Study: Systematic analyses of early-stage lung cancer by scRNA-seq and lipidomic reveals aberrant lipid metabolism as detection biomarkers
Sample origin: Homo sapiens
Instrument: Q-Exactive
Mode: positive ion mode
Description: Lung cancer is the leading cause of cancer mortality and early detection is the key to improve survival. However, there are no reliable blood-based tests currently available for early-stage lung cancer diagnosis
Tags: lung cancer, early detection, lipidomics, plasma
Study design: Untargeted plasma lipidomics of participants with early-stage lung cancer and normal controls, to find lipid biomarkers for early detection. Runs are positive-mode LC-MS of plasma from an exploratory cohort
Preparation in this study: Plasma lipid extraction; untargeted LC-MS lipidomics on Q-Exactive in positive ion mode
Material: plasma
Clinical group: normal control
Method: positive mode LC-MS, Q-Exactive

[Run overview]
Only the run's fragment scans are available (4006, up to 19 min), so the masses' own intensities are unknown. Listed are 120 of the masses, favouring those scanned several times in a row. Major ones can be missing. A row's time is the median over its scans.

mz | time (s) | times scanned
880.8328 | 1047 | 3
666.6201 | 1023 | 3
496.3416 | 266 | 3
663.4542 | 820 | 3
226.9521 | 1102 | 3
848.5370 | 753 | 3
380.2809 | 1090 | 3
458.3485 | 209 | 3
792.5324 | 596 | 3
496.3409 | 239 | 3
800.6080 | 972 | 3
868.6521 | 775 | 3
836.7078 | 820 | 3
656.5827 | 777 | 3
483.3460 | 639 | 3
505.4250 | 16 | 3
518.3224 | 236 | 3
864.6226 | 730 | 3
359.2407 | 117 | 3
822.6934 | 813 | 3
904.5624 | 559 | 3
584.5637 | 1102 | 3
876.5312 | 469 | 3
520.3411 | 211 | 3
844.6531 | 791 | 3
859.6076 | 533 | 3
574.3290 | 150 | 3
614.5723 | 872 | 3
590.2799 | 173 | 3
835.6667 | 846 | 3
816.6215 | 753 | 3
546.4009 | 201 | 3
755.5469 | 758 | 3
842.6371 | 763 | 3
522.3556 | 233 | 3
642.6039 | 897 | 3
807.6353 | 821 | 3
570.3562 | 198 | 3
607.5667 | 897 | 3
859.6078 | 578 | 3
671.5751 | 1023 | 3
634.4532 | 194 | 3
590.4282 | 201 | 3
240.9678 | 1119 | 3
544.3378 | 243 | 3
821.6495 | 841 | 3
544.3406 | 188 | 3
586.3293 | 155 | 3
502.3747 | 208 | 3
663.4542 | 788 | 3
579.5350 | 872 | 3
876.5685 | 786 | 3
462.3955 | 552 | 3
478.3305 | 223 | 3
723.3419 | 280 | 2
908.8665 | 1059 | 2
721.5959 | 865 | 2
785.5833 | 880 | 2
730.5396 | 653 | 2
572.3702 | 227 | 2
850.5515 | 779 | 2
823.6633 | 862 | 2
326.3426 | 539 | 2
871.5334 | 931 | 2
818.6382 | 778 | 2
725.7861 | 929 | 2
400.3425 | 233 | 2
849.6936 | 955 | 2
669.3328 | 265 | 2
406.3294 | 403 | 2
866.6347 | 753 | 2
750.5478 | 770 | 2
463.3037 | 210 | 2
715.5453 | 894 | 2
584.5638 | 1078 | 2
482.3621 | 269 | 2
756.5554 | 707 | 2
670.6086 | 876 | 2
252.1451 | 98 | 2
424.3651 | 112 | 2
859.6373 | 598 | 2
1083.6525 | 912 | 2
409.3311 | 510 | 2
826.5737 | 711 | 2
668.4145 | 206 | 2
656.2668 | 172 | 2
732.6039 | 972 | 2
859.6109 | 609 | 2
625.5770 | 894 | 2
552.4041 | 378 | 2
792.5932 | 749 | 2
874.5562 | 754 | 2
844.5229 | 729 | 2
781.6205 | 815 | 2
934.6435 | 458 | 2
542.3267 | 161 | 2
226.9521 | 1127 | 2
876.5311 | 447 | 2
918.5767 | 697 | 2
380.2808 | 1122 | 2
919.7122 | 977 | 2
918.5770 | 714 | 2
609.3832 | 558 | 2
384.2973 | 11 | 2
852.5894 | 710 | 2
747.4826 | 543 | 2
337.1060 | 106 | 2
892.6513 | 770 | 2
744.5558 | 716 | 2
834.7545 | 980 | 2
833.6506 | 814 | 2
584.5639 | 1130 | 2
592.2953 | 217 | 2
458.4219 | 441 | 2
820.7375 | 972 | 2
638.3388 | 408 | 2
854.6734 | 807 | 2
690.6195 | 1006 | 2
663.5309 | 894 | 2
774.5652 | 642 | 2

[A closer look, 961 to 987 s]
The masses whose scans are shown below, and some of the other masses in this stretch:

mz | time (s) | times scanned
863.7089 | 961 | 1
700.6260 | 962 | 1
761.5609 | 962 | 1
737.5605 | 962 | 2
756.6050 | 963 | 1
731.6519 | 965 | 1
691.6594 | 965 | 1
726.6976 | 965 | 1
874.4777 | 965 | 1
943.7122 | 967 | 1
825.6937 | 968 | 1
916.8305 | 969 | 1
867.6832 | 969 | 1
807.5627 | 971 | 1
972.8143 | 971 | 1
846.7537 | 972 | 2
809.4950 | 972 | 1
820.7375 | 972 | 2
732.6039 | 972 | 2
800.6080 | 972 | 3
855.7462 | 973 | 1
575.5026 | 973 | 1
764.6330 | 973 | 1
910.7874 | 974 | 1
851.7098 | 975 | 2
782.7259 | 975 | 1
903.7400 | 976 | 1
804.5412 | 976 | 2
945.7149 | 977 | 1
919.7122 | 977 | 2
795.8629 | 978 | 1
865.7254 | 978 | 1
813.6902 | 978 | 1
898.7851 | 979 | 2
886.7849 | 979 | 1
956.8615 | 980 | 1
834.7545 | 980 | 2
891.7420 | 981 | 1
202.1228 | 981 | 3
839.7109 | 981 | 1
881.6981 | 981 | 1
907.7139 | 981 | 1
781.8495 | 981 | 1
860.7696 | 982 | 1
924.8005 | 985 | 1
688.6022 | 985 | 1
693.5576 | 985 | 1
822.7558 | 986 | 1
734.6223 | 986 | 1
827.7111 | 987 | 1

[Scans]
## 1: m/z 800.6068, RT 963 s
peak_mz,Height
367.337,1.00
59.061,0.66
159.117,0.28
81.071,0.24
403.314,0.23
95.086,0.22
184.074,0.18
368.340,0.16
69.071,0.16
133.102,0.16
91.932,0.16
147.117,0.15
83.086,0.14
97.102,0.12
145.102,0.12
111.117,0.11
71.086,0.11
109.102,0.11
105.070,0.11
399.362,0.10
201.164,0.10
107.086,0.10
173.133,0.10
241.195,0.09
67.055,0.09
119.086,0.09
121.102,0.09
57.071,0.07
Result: Low-mass fragments fit 159.117 C12H15+, 147.117 C11H15+, 145.102 C11H13+, 133.102 C10H13+, 121.102 C9H13+, 119.086 C9H11+, 111.117 C8H15+, 109.102 C8H13+, 107.086 C8H11+, 105.070 C8H9+, 97.102 C7H13+, 95.086 C7H11+, 83.086 C6H11+, 81.071 C6H9+, 71.086 C5H11+, 69.071 C5H9+, 67.055 C5H7+, 59.061 C2H7N2+, 57.071 C4H9+. No formula scored well. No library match.

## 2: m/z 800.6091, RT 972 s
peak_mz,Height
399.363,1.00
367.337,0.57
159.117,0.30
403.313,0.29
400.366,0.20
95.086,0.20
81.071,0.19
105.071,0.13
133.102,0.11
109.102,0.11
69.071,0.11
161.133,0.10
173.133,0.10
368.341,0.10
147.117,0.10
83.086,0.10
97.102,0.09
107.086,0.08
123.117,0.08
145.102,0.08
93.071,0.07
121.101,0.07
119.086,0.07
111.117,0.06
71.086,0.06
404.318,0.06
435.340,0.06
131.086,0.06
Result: Low-mass fragments fit 145.102 C11H13+, 133.102 C10H13+, 131.086 C10H11+, 123.117 C9H15+, 121.101 C9H13+, 119.086 C9H11+, 111.117 C8H15+, 109.102 C8H13+, 107.086 C8H11+, 105.071 C8H9+, 97.102 C7H13+, 95.086 C7H11+, 93.071 C7H9+, 83.086 C6H11+, 81.071 C6H9+, 71.086 C5H11+, 69.071 C5H9+. No formula scored well. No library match.

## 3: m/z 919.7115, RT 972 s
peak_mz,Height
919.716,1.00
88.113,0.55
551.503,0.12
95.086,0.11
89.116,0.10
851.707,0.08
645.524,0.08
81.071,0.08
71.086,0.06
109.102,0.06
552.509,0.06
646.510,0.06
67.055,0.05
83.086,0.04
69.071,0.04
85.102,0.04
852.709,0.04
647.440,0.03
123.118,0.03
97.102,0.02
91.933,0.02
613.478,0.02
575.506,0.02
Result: Composition C57H100KO6+; not identified further. This ion alone may not settle the call.

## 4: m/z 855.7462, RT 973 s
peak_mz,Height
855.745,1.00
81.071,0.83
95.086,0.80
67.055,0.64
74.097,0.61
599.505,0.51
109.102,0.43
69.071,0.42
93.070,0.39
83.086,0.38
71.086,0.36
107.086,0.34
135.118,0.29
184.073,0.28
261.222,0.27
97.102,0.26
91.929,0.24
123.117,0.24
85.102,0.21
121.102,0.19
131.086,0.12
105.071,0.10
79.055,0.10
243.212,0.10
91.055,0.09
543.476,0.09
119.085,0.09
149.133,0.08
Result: Low-mass fragments fit 135.118 C10H15+, 131.086 C10H11+, 123.117 C9H15+, 121.102 C9H13+, 109.102 C8H13+, 107.086 C8H11+, 105.071 C8H9+, 97.102 C7H13+, 95.086 C7H11+, 93.070 C7H9+, 91.055 C7H7+, 85.102 C6H13+, 83.086 C6H11+, 81.071 C6H9+, 79.055 C6H7+, 74.097 C4H12N+, 71.086 C5H11+, 69.071 C5H9+, 67.055 C5H7+. No formula scored well. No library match.

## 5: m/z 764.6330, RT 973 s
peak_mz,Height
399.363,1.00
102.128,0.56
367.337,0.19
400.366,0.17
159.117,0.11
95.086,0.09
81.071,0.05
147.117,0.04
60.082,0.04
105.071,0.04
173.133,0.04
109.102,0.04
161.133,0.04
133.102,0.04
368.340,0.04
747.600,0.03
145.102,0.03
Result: Low-mass fragments fit 102.128 C6H16N+, 95.086 C7H11+, 81.071 C6H9+. No formula scored well. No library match.

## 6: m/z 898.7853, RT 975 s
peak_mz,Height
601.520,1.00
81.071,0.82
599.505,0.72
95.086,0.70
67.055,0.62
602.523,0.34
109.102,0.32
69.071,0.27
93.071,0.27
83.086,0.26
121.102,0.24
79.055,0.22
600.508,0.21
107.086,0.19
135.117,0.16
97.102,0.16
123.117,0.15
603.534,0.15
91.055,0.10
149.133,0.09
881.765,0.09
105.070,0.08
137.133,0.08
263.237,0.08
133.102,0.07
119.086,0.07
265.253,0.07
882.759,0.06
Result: triacylglycerol; TG 54:5; C57H100O6; [M+NH4]+. Only the total of carbons and double bonds is known.
Peaks:
- 67.055 C5H7+
- 69.071 C5H9+
- 79.055 C6H7+
- 81.071 C6H9+
- 83.086 C6H11+
- 91.055 C7H7+
- 93.071 C7H9+
- 95.086 C7H11+
- 97.102 C7H13+
- 105.070 C8H9+
- 107.086 C8H11+
- 109.102 C8H13+
- 119.086 C9H11+
- 121.102 C9H13+
- 123.117 C9H15+
- 133.102 C10H13+
- 135.117 C10H15+
- 137.133 C10H17+
- 149.133 C11H17+
- 263.237 C18H31O+
- 265.253 C18H33O+
- 599.505 C39H67O4+
- 601.520 C39H69O4+
- 603.534 C39H71O4+
- 881.765 C57H101O6+ (NH3 lost)
- 882.759 C56H100NO6+ (CH4 lost)

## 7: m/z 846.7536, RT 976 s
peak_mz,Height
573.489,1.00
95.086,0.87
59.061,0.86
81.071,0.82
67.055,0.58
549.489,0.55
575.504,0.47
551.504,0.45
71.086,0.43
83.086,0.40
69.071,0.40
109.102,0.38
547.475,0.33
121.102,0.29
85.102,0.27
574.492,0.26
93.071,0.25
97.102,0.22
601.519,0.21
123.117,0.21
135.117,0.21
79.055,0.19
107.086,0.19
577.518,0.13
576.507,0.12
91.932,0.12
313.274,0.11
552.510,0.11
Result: Lipid: TG 50:3 (C53H96O6, [M+NH4]+).
Peaks:
- 67.055 C5H7+
- 69.071 C5H9+
- 71.086 C5H11+
- 79.055 C6H7+
- 81.071 C6H9+
- 83.086 C6H11+
- 85.102 C6H13+
- 93.071 C7H9+
- 95.086 C7H11+
- 97.102 C7H13+
- 107.086 C8H11+
- 109.102 C8H13+
- 121.102 C9H13+
- 123.117 C9H15+
- 135.117 C10H15+
- 313.274 C19H37O3+
- 547.475 C35H63O4+
- 549.489 C35H65O4+
- 551.504 C35H67O4+
- 573.489 C37H65O4+
- 575.504 C37H67O4+
- 577.518 C37H69O4+
- 601.519 C39H69O4+

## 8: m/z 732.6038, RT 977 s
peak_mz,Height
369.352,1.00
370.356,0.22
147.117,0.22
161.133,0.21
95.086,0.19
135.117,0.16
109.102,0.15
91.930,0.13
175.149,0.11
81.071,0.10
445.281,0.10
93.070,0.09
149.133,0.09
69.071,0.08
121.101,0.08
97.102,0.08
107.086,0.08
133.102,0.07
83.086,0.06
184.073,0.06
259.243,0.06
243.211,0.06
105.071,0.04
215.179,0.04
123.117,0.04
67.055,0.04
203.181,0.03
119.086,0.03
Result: Low-mass fragments fit 149.133 C11H17+, 147.117 C11H15+, 135.117 C10H15+, 133.102 C10H13+, 121.101 C9H13+, 109.102 C8H13+, 107.086 C8H11+, 97.102 C7H13+, 95.086 C7H11+, 93.070 C7H9+, 83.086 C6H11+, 81.071 C6H9+, 69.071 C5H9+. No formula scored well. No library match.

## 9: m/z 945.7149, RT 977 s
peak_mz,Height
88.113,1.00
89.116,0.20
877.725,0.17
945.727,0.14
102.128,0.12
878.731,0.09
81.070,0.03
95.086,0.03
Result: Low-mass fragments fit 102.128 C6H16N+, 88.113 C5H14N+. No formula scored well. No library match.

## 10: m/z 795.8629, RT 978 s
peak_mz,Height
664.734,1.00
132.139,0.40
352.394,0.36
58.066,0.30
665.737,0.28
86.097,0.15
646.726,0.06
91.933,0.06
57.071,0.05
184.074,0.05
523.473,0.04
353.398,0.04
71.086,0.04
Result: Low-mass fragments fit 132.139 C7H18NO+, 86.097 C5H12N+, 58.066 C3H8N+, 57.071 C4H9+. No formula scored well. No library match.

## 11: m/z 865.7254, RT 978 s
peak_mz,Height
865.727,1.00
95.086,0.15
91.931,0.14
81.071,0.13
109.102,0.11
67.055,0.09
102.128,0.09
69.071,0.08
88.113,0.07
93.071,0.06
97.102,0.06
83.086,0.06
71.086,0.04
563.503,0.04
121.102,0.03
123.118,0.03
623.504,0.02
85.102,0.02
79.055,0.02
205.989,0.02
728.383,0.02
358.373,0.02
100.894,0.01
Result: Likely formula C54H98O6 ([M+Na]+, ion C54H98NaO6+). Class: Glycerolipids.
Peaks:
- 67.055 C5H7+
- 69.071 C5H9+
- 71.086 C5H11+
- 79.055 C6H7+
- 81.071 C6H9+
- 83.086 C6H11+
- 85.102 C6H13+
- 93.071 C7H9+
- 95.086 C7H11+
- 97.102 C7H13+
- 109.102 C8H13+
- 121.102 C9H13+
- 123.118 C9H15+
- 623.504 C39H68NaO4+
- 865.727 precursor

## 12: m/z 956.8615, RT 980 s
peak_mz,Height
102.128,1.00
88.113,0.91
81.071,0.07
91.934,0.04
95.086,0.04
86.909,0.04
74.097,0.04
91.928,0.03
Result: Ion formula probably C61H114NO6+. This scan alone may not settle the call.
Peaks:
- 81.071 C6H9+
- 95.086 C7H11+

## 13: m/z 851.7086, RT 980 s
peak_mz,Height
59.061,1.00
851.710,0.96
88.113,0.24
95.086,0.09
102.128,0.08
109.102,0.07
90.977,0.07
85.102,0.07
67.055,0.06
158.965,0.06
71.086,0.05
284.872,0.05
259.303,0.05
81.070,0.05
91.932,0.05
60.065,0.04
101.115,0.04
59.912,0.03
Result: Elutes with scan 7, and the two masses fit one molecule, C53H96O6, as [M+NH4]+ there and [M+Na]+ here. The ion is then C53H96NaO6+.

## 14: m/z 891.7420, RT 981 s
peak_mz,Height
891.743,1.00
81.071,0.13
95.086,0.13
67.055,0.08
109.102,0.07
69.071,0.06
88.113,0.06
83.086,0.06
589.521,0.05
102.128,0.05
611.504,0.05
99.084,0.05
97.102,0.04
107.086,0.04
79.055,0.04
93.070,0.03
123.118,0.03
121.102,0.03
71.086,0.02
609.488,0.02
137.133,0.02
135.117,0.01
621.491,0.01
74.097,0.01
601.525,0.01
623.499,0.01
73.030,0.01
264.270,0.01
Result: Ion formula probably C56H100NaO6+.
Peaks:
- 67.055 C5H7+
- 69.071 C5H9+
- 71.086 C5H11+
- 73.030 C3H5O2+
- 79.055 C6H7+
- 81.071 C6H9+
- 83.086 C6H11+
- 93.070 C7H9+
- 95.086 C7H11+
- 97.102 C7H13+
- 107.086 C8H11+
- 109.102 C8H13+
- 121.102 C9H13+
- 123.118 C9H15+
- 135.117 C10H15+
- 137.133 C10H17+
- 601.525 C39H69O4+
- 621.491 C39H66NaO4+
- 891.743 precursor

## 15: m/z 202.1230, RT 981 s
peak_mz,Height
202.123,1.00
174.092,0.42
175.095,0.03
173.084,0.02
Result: Tentatively 6-ethoxy-2,4-dimethylquinoline, CCOc1ccc2nc(C)cc(C)c2c1 (C13H15NO, [M+H]+).
Ranked candidates for C13H15NO [M+H]+:
- 6-ethoxy-2,4-dimethylquinoline, CCOc1ccc2nc(C)cc(C)c2c1 (66%)
- something else (34%)
Peaks:
- 174.092 C11H12NO+ (C2H4 lost)
- 202.123 precursor

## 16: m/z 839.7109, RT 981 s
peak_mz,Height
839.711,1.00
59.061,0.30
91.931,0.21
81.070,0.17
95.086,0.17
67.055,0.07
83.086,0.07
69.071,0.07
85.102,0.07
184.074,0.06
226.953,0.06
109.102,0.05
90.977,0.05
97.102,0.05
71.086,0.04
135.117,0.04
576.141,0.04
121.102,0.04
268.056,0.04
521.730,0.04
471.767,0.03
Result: Composition C52H96NaO6+; not identified further. This scan alone may not settle the call.
Peaks:
- 67.055 C5H7+
- 69.071 C5H9+
- 71.086 C5H11+
- 81.070 C6H9+
- 83.086 C6H11+
- 85.102 C6H13+
- 95.086 C7H11+
- 97.102 C7H13+
- 109.102 C8H13+
- 121.102 C9H13+
- 135.117 C10H15+
- 839.711 precursor

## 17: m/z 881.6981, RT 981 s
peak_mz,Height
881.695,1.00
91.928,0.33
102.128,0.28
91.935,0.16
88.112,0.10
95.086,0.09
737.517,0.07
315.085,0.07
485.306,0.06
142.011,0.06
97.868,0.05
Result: Comes out with scan 11, and together they fit one molecule, C54H98O6, as [M+Na]+ there and [M+K]+ here. Without that clue: Low-mass fragments fit 102.128 C6H16N+, 95.086 C7H11+, 88.112 C5H14N+. No formula scored well. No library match.

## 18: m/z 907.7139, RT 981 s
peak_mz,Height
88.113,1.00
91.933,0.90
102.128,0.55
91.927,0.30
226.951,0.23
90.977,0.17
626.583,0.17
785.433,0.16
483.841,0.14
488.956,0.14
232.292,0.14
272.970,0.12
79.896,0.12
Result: Composition C56H100KO6+; not identified further. This ion alone may not settle the call.

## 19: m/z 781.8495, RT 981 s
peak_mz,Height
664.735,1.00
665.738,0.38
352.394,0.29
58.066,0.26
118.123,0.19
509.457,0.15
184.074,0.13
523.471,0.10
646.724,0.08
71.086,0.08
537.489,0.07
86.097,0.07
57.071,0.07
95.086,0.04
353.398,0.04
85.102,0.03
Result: Low-mass fragments fit 118.123 C6H16NO+, 86.097 C5H12N+, 71.086 C5H11+, 58.066 C3H8N+, 57.071 C4H9+. No formula scored well. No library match.

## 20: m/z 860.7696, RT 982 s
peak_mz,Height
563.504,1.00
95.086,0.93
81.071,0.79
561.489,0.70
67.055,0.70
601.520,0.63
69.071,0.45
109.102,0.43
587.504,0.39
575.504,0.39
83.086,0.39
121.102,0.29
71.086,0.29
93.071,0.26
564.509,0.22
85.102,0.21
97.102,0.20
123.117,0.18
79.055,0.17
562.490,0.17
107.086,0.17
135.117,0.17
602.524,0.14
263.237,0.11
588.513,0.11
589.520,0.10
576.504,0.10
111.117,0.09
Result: Appears at about the same time as scan 11, and the two masses fit one molecule, C54H98O6, as [M+Na]+ there and [M+NH4]+ here. triacylglycerol; TG 51:3; C54H98O6; [M+NH4]+.
Peaks:
- 67.055 C5H7+
- 69.071 C5H9+
- 71.086 C5H11+
- 79.055 C6H7+
- 81.071 C6H9+
- 83.086 C6H11+
- 85.102 C6H13+
- 93.071 C7H9+
- 95.086 C7H11+
- 97.102 C7H13+
- 107.086 C8H11+
- 109.102 C8H13+
- 111.117 C8H15+
- 121.102 C9H13+
- 123.117 C9H15+
- 135.117 C10H15+
- 263.237 C18H31O+
- 561.489 C36H65O4+
- 563.504 C36H67O4+
- 575.504 C37H67O4+
- 576.504 C36H66NO4+
- 587.504 C38H67O4+
- 589.520 C38H69O4+
- 601.520 C39H69O4+

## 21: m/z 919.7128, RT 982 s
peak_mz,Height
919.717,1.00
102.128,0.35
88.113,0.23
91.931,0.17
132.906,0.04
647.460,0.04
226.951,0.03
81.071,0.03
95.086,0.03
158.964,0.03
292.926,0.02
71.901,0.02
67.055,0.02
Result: Appears at about the same time as scan 6, and together they fit one molecule, C57H100O6, as [M+NH4]+ there and [M+K]+ here. That would make the ion C57H100KO6+.

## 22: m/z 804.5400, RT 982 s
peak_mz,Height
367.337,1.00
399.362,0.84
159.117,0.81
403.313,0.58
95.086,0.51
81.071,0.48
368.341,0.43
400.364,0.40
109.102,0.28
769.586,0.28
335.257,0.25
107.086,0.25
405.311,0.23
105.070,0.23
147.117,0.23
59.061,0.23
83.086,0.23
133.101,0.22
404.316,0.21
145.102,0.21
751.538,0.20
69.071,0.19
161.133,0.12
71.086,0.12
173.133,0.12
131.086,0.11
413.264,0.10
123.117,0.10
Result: Low-mass fragments fit 161.133 C12H17+, 145.102 C11H13+, 133.101 C10H13+, 131.086 C10H11+, 123.117 C9H15+, 109.102 C8H13+, 107.086 C8H11+, 105.070 C8H9+, 95.086 C7H11+, 83.086 C6H11+, 81.071 C6H9+, 71.086 C5H11+, 69.071 C5H9+, 59.061 C2H7N2+. No formula scored well. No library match.

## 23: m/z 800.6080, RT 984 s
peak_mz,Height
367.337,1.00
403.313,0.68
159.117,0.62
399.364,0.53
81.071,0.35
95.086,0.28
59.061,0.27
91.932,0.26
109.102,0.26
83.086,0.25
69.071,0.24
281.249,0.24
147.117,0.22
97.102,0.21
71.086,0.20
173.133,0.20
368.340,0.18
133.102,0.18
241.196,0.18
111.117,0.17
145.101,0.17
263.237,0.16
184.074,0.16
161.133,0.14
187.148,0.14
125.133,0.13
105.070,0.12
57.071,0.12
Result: Low-mass fragments fit 133.102 C10H13+, 125.133 C9H17+, 111.117 C8H15+, 109.102 C8H13+, 105.070 C8H9+, 97.102 C7H13+, 95.086 C7H11+, 83.086 C6H11+, 81.071 C6H9+, 71.086 C5H11+, 69.071 C5H9+, 59.061 C2H7N2+, 57.071 C4H9+. No formula scored well. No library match.

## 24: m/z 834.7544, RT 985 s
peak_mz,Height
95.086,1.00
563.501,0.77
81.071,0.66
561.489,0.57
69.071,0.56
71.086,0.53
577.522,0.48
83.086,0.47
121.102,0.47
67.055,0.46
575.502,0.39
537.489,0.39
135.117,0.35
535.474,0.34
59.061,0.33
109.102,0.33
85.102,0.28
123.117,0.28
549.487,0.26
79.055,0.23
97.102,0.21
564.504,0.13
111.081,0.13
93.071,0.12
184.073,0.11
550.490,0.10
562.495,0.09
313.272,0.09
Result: Lipid: TG 49:2 (C52H96O6, [M+NH4]+). Sum composition; the individual chains are not resolved.
Peaks:
- 67.055 C5H7+
- 69.071 C5H9+
- 71.086 C5H11+
- 79.055 C6H7+
- 81.071 C6H9+
- 83.086 C6H11+
- 85.102 C6H13+
- 93.071 C7H9+
- 95.086 C7H11+
- 97.102 C7H13+
- 109.102 C8H13+
- 111.081 C7H11O+
- 121.102 C9H13+
- 123.117 C9H15+
- 135.117 C10H15+
- 535.474 C34H63O4+
- 537.489 C34H65O4+
- 549.487 C35H65O4+
- 561.489 C36H65O4+
- 575.502 C37H67O4+
- 577.522 C37H69O4+

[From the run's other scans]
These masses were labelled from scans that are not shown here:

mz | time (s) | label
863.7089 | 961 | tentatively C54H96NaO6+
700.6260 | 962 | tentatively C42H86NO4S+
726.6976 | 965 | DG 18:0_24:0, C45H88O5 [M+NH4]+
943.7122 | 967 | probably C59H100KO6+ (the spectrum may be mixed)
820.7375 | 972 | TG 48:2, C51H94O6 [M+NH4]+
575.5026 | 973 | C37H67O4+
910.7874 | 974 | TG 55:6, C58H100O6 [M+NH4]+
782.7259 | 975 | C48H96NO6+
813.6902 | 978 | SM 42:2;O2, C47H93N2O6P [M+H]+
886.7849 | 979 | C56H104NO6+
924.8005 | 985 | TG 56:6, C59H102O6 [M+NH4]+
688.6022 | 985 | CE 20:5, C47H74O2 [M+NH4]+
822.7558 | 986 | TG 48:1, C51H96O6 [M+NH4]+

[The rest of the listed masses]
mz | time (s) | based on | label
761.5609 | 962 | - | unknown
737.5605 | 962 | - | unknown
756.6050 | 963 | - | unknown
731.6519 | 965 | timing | probably [M+Na]+ of the molecule that gives 726.6976 (DG 18:0_24:0)
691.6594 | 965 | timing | probably [M+H-H2O]+ of the molecule that gives 726.6976 (DG 18:0_24:0)
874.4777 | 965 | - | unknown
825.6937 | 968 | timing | probably [M+Na]+ of the molecule that gives 820.7375 (TG 48:2)
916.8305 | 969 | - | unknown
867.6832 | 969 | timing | probably [M+K]+ of the molecule that gives 846.7537 (TG 50:3)
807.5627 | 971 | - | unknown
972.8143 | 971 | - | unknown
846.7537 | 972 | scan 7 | TG 50:3, C53H96O6 [M+NH4]+
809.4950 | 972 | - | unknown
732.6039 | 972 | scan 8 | unknown
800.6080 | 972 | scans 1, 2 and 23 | unknown
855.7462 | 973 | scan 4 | unknown
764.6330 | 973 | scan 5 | unknown
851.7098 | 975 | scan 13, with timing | probably [M+Na]+ of the molecule that gives 846.7537 (TG 50:3)
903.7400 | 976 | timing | probably [M+Na]+ of the molecule that gives 898.7851 (TG 54:5)
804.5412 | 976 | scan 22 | unknown
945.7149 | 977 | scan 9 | unknown
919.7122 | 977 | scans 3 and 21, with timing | probably [M+K]+ of the molecule that gives 898.7851 (TG 54:5)
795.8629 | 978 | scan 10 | unknown
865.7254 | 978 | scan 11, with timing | probably [M+Na]+ of the molecule that gives 860.7696 (TG 51:3)
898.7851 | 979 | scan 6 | TG 54:5, C57H100O6 [M+NH4]+
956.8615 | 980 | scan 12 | tentatively C61H114NO6+
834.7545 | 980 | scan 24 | TG 49:2, C52H96O6 [M+NH4]+
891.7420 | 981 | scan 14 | tentatively C56H100NaO6+
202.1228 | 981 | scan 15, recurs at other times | tentatively 6-ethoxy-2,4-dimethylquinoline, C13H15NO [M+H]+ (perhaps background, or a peak's tail)
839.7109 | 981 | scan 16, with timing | probably [M+Na]+ of the molecule that gives 834.7545 (TG 49:2)
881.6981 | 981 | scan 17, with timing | probably [M+K]+ of the molecule that gives 860.7696 (TG 51:3)
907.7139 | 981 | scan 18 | probably C56H100KO6+
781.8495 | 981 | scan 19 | unknown
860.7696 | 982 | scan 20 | TG 51:3, C54H98O6 [M+NH4]+
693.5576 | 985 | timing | probably [M+Na]+ of the molecule that gives 688.6022 (CE 20:5)
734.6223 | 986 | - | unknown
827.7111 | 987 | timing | probably [M+Na]+ of the molecule that gives 822.7558 (TG 48:1)

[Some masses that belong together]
- At 965 s, 3 masses probably come from one molecule, DG 18:0_24:0 (C45H88O5): 726.6976 [M+NH4]+, 731.6519 [M+Na]+ and 691.6594 [M+H-H2O]+.
- At 972 s, 3 masses probably come from one molecule, TG 50:3 (C53H96O6): 846.7537 [M+NH4]+, 851.7098 [M+Na]+ and 867.6832 [M+K]+.
- At 972 s, 2 masses probably come from one molecule, TG 48:2 (C51H94O6): 820.7375 [M+NH4]+ and 825.6937 [M+Na]+.
- At 979 s, 3 masses probably come from one molecule, TG 54:5 (C57H100O6): 898.7851 [M+NH4]+, 903.7400 [M+Na]+ and 919.7122 [M+K]+.
- At 980 s, 2 masses probably come from one molecule, TG 49:2 (C52H96O6): 834.7545 [M+NH4]+ and 839.7109 [M+Na]+.
- At 982 s, 3 masses probably come from one molecule, TG 51:3 (C54H98O6): 860.7696 [M+NH4]+, 865.7254 [M+Na]+ and 881.6981 [M+K]+.
- At 985 s, 2 masses probably come from one molecule, CE 20:5 (C47H74O2): 688.6022 [M+NH4]+ and 693.5576 [M+Na]+.
- At 986 s, 2 masses probably come from one molecule, TG 48:1 (C51H96O6): 822.7558 [M+NH4]+ and 827.7111 [M+Na]+.